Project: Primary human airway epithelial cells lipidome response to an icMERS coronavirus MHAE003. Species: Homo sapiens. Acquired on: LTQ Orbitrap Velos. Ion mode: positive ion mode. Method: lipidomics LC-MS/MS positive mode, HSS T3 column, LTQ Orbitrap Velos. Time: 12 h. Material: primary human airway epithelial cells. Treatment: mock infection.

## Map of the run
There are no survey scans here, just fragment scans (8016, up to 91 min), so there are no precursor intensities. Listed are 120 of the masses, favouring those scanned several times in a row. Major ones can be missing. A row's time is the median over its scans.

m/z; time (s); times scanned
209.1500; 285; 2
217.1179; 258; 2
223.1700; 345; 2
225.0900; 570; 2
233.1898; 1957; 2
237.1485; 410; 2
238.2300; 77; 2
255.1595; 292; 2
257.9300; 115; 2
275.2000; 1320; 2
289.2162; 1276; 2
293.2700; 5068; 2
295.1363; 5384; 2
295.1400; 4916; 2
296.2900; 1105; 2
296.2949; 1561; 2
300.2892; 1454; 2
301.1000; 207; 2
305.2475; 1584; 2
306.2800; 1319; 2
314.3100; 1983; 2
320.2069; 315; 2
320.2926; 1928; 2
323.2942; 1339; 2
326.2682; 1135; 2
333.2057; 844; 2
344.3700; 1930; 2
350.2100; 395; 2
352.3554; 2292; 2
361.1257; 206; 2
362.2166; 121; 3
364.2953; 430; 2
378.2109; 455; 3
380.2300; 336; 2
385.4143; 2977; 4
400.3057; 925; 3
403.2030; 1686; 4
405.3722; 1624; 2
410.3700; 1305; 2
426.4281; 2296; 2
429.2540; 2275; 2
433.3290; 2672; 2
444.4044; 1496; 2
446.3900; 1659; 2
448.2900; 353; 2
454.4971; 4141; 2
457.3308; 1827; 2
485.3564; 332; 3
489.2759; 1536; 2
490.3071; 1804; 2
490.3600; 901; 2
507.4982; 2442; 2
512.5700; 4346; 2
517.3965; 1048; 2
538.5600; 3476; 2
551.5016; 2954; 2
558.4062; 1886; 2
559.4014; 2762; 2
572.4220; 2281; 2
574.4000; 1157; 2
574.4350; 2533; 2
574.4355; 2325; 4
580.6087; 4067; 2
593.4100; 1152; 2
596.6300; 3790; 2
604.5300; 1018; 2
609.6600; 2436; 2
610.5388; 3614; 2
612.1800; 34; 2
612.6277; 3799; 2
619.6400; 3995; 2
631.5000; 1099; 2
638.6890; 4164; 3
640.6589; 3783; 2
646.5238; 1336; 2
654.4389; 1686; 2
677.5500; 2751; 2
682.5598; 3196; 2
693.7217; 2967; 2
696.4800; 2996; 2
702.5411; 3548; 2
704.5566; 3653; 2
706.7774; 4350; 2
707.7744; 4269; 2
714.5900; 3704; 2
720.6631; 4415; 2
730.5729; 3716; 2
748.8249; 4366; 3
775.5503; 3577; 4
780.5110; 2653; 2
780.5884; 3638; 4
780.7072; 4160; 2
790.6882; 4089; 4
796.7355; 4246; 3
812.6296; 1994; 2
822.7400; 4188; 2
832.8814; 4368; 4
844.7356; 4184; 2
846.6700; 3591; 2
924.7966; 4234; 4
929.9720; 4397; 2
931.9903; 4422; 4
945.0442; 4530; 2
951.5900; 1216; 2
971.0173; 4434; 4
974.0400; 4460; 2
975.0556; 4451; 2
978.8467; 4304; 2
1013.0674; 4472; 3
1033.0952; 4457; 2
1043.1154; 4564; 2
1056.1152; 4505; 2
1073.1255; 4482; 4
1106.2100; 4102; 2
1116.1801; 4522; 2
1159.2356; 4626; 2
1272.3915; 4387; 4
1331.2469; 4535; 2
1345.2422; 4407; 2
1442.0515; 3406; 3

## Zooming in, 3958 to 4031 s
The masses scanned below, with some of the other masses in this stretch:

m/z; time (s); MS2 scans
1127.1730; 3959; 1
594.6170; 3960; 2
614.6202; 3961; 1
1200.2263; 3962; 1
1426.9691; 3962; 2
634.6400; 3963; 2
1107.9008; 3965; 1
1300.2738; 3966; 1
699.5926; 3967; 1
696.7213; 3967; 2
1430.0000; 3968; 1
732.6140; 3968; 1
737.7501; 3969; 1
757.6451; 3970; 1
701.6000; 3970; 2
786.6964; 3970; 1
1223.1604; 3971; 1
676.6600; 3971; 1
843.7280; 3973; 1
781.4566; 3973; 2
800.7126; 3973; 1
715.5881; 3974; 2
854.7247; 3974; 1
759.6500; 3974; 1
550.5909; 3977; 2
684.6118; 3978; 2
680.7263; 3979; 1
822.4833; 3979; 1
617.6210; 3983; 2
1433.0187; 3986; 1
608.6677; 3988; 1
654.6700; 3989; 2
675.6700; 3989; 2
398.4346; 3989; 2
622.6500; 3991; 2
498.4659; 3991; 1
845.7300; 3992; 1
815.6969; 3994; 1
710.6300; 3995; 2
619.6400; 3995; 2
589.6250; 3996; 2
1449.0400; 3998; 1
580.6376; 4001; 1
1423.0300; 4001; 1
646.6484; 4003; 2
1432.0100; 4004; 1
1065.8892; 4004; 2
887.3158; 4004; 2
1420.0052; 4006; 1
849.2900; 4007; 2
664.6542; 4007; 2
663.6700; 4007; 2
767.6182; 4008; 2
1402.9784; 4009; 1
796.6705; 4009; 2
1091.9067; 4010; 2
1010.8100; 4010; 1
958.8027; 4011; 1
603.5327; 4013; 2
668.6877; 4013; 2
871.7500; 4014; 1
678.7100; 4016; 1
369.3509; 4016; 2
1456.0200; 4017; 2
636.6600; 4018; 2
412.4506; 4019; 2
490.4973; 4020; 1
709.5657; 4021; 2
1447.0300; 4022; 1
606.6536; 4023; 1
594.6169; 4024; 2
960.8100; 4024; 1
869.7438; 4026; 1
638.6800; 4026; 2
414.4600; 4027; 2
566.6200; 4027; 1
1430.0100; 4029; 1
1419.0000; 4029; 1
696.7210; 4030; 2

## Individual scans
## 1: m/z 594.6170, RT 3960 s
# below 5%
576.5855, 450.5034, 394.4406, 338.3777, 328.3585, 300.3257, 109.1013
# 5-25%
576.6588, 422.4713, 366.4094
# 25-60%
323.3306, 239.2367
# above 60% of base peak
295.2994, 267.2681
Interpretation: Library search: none. Formula candidates: C39H80NO2+ 0.75. Top candidate: [M+H]+ of C39H79NO2. If C39H80NO2+: fragment formulas: 422.4713 C29H60N+, 394.4406 C27H56N+, 366.4094 C25H52N+, 338.3777 C23H48N+, 323.3306 C22H43O+, 300.3257 C19H42NO+, 295.2994 C20H39O+, 267.2681 C18H35O+, 239.2367 C16H31O+.

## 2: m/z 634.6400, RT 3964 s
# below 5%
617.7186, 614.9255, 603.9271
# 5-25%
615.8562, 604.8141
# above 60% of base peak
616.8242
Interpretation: Ion formula probably C42H82NO2+. The selected precursor is its M+2 isotope peak.

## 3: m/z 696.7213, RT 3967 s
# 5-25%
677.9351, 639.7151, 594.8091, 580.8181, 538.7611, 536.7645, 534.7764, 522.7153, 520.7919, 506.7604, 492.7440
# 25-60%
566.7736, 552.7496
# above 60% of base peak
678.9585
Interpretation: Likely inorganic or metal-containing ion. This scan alone may not settle the call. Estimated probability 0.78.

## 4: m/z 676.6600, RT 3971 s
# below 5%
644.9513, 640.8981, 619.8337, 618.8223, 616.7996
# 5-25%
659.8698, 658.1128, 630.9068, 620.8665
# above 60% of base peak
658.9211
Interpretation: Ion formula probably C44H86NO3+. This scan alone may not settle the call.

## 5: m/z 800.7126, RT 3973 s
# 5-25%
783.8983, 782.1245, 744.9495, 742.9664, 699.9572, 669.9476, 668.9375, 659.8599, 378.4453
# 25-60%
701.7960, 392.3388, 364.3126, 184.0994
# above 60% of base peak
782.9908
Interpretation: Ion formula probably C51H94NO5+. This scan alone may not settle the call. Much of the strong signal is not assigned to this ion.

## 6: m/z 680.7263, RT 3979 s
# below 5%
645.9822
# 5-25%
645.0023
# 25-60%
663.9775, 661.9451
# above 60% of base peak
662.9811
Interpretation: Likely inorganic or metal-containing ion. Estimated probability 0.80.

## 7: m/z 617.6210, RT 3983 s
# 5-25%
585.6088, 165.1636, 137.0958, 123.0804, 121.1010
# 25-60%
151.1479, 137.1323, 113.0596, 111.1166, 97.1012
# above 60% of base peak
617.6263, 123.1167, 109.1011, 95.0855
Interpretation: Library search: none. Formula candidates: C42H81O2+ 0.61. If C42H81O2+: assigned ions: 165.1636 C12H21+, 151.1479 C11H19+, 137.1323 C10H17+, 137.0958 C9H13O+, 123.1167 C9H15+, 123.0804 C8H11O+, 121.1010 C9H13+, 113.0596 C6H9O2+, 111.1166 C8H15+, 109.1011 C8H13+, 97.1012 C7H13+, 95.0855 C7H11+.

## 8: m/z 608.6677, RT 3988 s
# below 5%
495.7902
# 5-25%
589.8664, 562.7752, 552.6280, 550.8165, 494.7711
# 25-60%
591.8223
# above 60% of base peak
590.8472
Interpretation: Likely inorganic or metal-containing ion. Estimated probability 0.80.

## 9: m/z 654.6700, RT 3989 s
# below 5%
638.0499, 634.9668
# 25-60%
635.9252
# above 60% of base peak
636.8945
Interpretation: Likely inorganic or metal-containing ion. Estimated probability 0.80.

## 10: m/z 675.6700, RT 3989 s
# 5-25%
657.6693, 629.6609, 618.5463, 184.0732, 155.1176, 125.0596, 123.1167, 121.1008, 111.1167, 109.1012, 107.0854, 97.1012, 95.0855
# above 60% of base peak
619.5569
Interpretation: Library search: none. No formula scored well. By mass alone: 123.1167 C9H15+, 121.1008 C9H13+, 111.1167 C8H15+, 109.1012 C8H13+, 107.0854 C8H11+, 97.1012 C7H13+, 95.0855 C7H11+.

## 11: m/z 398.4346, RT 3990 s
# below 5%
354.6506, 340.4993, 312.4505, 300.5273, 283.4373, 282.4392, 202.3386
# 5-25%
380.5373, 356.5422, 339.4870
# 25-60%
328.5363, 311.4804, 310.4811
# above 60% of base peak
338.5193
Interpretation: Ion formula probably C26H56NO+. Much of the strong signal is not assigned to this ion.

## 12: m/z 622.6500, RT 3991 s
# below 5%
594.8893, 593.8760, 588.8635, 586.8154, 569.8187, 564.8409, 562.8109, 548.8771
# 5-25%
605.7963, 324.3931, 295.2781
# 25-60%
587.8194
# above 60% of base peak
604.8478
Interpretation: Likely inorganic or metal-containing ion. Estimated probability 0.80.

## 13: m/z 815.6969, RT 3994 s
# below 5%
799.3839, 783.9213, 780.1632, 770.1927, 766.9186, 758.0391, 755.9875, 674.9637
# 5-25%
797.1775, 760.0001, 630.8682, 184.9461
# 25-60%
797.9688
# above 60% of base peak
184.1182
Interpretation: Ion formula probably C47H96N2O6P+. Much of the strong signal is not assigned to this ion.

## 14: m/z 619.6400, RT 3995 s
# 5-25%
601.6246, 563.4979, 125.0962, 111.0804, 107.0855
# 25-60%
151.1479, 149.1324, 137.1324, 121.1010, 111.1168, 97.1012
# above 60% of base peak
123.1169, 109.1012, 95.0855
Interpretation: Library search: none. No formula scored well. By mass alone: 151.1479 C11H19+, 149.1324 C11H17+, 137.1324 C10H17+, 123.1169 C9H15+, 121.1010 C9H13+, 111.1168 C8H15+, 109.1012 C8H13+, 107.0855 C8H11+, 97.1012 C7H13+, 95.0855 C7H11+.

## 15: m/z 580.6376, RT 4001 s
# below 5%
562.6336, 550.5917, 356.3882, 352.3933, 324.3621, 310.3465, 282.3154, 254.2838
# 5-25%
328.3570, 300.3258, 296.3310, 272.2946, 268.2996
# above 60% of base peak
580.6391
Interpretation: Likely formula C39H81NO ([M+H]+, ion C39H82NO+). Estimated probability 0.72.
Peaks: 580.6391 C39H82NO+ precursor; 550.5917 C37H76NO+ (loss of C2H6); 356.3882 C23H50NO+; 352.3933 C24H50N+; 328.3570 C21H46NO+; 324.3621 C22H46N+; 310.3465 C21H44N+; 300.3258 C19H42NO+; 296.3310 C20H42N+; 282.3154 C19H40N+; 272.2946 C17H38NO+; 268.2996 C18H38N+; 254.2838 C17H36N+

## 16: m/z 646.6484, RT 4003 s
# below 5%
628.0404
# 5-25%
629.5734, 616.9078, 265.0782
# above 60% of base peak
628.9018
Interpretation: Ion formula probably C43H84NO2+. This scan alone may not settle the call. Much of the strong signal is not assigned to this ion.

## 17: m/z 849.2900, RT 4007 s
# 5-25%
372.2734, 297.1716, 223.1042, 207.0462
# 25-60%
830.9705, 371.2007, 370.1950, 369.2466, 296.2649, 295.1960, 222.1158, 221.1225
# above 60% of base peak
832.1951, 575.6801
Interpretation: Likely siloxane background ion. This scan alone may not settle the call. Estimated probability 0.93.

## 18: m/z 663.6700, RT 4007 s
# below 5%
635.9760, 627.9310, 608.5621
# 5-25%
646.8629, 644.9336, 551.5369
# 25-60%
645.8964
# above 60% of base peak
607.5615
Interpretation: Likely inorganic or metal-containing ion. Estimated probability 0.80.

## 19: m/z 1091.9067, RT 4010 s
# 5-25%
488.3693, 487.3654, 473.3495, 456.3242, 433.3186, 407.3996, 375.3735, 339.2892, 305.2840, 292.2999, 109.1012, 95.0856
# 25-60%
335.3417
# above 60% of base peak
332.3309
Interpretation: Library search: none. No formula scored well. By mass alone: 109.1012 C8H13+, 95.0856 C7H11+.

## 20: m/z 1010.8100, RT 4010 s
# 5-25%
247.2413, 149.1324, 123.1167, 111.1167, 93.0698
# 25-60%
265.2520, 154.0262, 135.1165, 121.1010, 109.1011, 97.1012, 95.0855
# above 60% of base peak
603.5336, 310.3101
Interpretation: Likely formula C59H112NO9P ([M+H]+, ion C59H113NO9P+). Estimated probability 0.86. Likely class: Glycerophospholipids.
Peaks: 603.5336 C39H71O4+; 310.3101 C20H40NO+; 265.2520 C18H33O+; 247.2413 C18H31+; 154.0262 C3H9NO4P+; 149.1324 C11H17+; 135.1165 C10H15+; 123.1167 C9H15+; 121.1010 C9H13+; 111.1167 C8H15+; 109.1011 C8H13+; 97.1012 C7H13+; 95.0855 C7H11+; 93.0698 C7H9+
Possible structures for C59H112NO9P [M+H]+ (probability): CCCCCCCCC=CCCCCCCCC(=O)OCC(COP(=O)(O)OCCNC(=O)CCCCCCCCCCCCCCCCC)OC(=O)CCCCCCCC=CCCCCCCCC 0.43; other 0.57

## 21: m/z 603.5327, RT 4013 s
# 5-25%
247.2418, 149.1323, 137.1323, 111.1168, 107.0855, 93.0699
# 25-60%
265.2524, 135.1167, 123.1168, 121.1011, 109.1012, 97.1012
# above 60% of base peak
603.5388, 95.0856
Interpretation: Composition C39H71O4+; not identified further. Estimated probability 1.00. Likely class: Glycerolipids.
Peaks: 603.5388 C39H71O4+ precursor; 265.2524 C18H33O+; 247.2418 C18H31+; 149.1323 C11H17+; 137.1323 C10H17+; 135.1167 C10H15+; 123.1168 C9H15+; 121.1011 C9H13+; 111.1168 C8H15+; 109.1012 C8H13+; 107.0855 C8H11+; 97.1012 C7H13+; 95.0856 C7H11+; 93.0699 C7H9+

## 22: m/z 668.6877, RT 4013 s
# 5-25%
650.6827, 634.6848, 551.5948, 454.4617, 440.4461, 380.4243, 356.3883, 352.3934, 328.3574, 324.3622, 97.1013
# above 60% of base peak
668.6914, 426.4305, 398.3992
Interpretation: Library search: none. Formula candidates: C43H90NO3+ 0.68. If C43H90NO3+: fragment formulas: 650.6827 C43H88NO2+, 454.4617 C29H60NO2+, 440.4461 C28H58NO2+, 426.4305 C27H56NO2+, 398.3992 C25H52NO2+, 380.4243 C26H54N+, 356.3883 C23H50NO+, 352.3934 C24H50N+, 328.3574 C21H46NO+, 324.3622 C22H46N+, 97.1013 C7H13+.

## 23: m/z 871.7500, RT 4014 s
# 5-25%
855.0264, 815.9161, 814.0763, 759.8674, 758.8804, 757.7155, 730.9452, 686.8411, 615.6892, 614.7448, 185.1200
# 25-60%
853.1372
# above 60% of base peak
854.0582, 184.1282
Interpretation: Ion formula probably C51H102N2O6P+. The selected precursor is its M+2 isotope peak.

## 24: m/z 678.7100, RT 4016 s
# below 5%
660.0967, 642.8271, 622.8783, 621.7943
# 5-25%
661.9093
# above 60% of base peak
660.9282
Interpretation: Likely inorganic or metal-containing ion. This scan alone may not settle the call. Estimated probability 0.78.

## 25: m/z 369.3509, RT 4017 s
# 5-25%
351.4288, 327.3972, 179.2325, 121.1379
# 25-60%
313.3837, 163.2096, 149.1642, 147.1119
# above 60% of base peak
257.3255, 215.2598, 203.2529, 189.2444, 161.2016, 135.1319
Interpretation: Composition C27H45+; not identified further. This scan alone may not settle the call. Much of the strong signal is not assigned to this ion.

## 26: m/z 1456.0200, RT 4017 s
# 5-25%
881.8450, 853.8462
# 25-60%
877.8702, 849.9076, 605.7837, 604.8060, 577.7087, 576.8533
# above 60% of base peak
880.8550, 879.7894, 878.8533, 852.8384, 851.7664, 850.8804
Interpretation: Ion formula probably C81H149O17P2+. This ion alone may not settle the call. Much of the strong signal is not assigned to this ion.

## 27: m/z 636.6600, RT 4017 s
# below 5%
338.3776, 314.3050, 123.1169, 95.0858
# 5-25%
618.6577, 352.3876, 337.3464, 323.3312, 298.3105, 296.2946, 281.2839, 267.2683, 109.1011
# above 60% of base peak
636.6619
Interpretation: Ion formula probably C42H86NO2+. This scan alone may not settle the call. Estimated probability 0.76.
Peaks: 636.6619 C42H86NO2+ precursor; 618.6577 C42H84NO+ (loss of H2O); 338.3776 C23H48N+; 337.3464 C23H45O+; 323.3312 C22H43O+; 314.3050 C19H40NO2+; 298.3105 C19H40NO+; 296.2946 C19H38NO+; 281.2839 C19H37O+; 267.2683 C18H35O+; 123.1169 C9H15+; 109.1011 C8H13+; 95.0858 C7H11+

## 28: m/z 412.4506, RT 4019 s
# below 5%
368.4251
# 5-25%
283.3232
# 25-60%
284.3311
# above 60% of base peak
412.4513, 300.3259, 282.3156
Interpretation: Likely formula C27H58NO ([M]+, ion C27H58NO+). Estimated probability 0.92.
Peaks: 412.4513 C27H58NO+ precursor; 300.3259 C19H42NO+; 284.3311 C19H42N+; 282.3156 C19H40N+

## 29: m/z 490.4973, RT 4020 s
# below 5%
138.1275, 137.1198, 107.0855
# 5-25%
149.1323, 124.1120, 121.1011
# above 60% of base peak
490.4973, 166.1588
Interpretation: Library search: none. Formula candidates: C33H64NO+ 0.81. If C33H64NO+: assigned ions: 166.1588 C11H20N+, 149.1323 C11H17+, 138.1275 C9H16N+, 124.1120 C8H14N+, 121.1011 C9H13+, 107.0855 C8H11+.

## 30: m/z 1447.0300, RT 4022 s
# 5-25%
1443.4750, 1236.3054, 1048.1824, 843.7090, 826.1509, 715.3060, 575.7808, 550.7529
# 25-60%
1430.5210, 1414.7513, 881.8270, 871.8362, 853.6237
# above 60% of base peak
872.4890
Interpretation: Ion formula probably C79H150NO17P2+. This ion alone may not settle the call. Much of the strong signal is not assigned to this ion.

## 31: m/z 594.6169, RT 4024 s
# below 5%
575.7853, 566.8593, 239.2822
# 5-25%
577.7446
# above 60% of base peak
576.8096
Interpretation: Composition C39H80NO2+; not identified further. This scan alone may not settle the call.

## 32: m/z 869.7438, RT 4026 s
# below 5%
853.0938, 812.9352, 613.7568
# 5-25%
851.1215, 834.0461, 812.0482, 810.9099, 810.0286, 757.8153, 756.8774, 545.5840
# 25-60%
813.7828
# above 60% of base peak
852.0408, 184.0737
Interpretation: [M+H]+ of SM 46:2;O2, C51H101N2O6P (rule-based lipid annotation). Only the total of carbons and double bonds is known.
Peaks: 184.0737 C5H15NO4P+

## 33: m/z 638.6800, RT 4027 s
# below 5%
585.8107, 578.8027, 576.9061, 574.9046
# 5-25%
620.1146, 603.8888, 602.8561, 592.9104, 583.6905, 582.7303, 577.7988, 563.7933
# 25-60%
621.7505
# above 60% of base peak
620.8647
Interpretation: Ion formula probably C42H88NO2+. This scan alone may not settle the call.

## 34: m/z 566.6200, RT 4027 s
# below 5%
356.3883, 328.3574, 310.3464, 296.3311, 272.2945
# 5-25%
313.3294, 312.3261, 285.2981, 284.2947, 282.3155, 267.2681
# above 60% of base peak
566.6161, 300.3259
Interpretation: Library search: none. Formula candidates: C38H80NO+ 0.75. Top candidate: [M+H]+ of C38H79NO. If C38H80NO+: fragment formulas: 312.3261 C20H42NO+, 310.3464 C21H44N+, 300.3259 C19H42NO+, 296.3311 C20H42N+, 284.2947 C18H38NO+, 282.3155 C19H40N+, 267.2681 C18H35O+.

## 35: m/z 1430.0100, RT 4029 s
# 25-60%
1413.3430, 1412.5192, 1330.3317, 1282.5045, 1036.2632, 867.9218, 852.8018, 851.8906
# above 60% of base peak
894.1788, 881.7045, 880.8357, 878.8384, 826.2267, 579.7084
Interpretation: Ion formula probably C79H147O17P2+. This ion alone may not settle the call. Much of the strong signal is not assigned to this ion.

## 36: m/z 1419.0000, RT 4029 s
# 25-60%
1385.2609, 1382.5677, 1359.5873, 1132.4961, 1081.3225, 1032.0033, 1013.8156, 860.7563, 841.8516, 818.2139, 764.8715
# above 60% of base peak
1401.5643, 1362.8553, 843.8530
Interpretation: Ion formula probably C77H146NO17P2+. This scan alone may not settle the call. Much of the strong signal is not assigned to this ion.

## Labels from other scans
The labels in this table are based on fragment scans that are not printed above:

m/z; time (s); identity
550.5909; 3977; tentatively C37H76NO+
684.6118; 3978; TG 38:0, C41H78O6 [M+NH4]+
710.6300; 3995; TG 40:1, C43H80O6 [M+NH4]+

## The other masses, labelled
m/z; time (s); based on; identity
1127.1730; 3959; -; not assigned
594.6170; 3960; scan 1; not assigned
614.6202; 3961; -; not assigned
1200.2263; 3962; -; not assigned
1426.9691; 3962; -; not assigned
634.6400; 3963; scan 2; perhaps an isotope peak of C42H82NO2+
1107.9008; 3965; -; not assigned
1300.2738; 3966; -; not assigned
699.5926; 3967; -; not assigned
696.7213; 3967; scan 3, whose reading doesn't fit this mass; not assigned
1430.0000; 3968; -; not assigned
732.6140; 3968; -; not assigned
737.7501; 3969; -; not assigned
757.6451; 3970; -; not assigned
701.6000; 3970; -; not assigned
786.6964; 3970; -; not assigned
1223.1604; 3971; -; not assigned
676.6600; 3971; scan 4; tentatively C44H86NO3+
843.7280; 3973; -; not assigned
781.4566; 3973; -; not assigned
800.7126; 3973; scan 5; tentatively C51H94NO5+ (the spectrum may be mixed)
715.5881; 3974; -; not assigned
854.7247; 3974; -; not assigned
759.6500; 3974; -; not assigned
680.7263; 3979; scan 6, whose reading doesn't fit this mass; not assigned
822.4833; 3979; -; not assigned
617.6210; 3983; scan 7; not assigned
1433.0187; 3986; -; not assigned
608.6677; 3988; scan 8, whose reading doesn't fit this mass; not assigned
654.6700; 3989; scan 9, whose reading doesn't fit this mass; not assigned
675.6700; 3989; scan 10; not assigned
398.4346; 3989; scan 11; tentatively C26H56NO+ (the spectrum may be mixed)
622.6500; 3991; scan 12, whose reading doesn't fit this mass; not assigned
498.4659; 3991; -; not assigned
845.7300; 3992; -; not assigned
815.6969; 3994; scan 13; tentatively C47H96N2O6P+ (the spectrum may be mixed)
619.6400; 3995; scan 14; not assigned
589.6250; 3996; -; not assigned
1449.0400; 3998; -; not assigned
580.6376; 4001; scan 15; probably C39H81NO [M+H]+
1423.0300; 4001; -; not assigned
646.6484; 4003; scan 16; tentatively C43H84NO2+ (the spectrum may be mixed)
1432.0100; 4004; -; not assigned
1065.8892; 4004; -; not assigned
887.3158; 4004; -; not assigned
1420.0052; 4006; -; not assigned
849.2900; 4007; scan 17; probably a siloxane background ion
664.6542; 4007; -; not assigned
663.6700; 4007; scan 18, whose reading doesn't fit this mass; not assigned
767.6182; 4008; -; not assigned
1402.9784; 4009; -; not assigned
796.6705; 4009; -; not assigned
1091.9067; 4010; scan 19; not assigned
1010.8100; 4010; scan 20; probably C59H112NO9P [M+H]+
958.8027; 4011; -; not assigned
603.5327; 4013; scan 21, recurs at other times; C39H71O4+ (perhaps background, or a peak's tail)
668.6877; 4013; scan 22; not assigned
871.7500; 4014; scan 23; perhaps an isotope peak of C51H102N2O6P+
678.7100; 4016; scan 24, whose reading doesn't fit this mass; not assigned
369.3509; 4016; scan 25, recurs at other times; probably C27H45+ (the spectrum may be mixed) (perhaps background, or a peak's tail)
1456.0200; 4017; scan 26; tentatively C81H149O17P2+ (the spectrum may be mixed)
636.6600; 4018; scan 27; tentatively C42H86NO2+
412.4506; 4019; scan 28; probably C27H58NO [M]+
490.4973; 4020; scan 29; not assigned
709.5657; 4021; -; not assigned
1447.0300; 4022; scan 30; tentatively C79H150NO17P2+ (the spectrum may be mixed)
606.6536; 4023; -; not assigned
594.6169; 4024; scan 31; probably C39H80NO2+
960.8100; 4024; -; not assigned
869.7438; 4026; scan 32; SM 46:2;O2, C51H101N2O6P [M+H]+
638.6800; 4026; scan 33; tentatively C42H88NO2+
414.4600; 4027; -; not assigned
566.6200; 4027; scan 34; not assigned
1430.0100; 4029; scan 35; tentatively C79H147O17P2+ (the spectrum may be mixed)
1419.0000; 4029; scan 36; tentatively C77H146NO17P2+ (the spectrum may be mixed)
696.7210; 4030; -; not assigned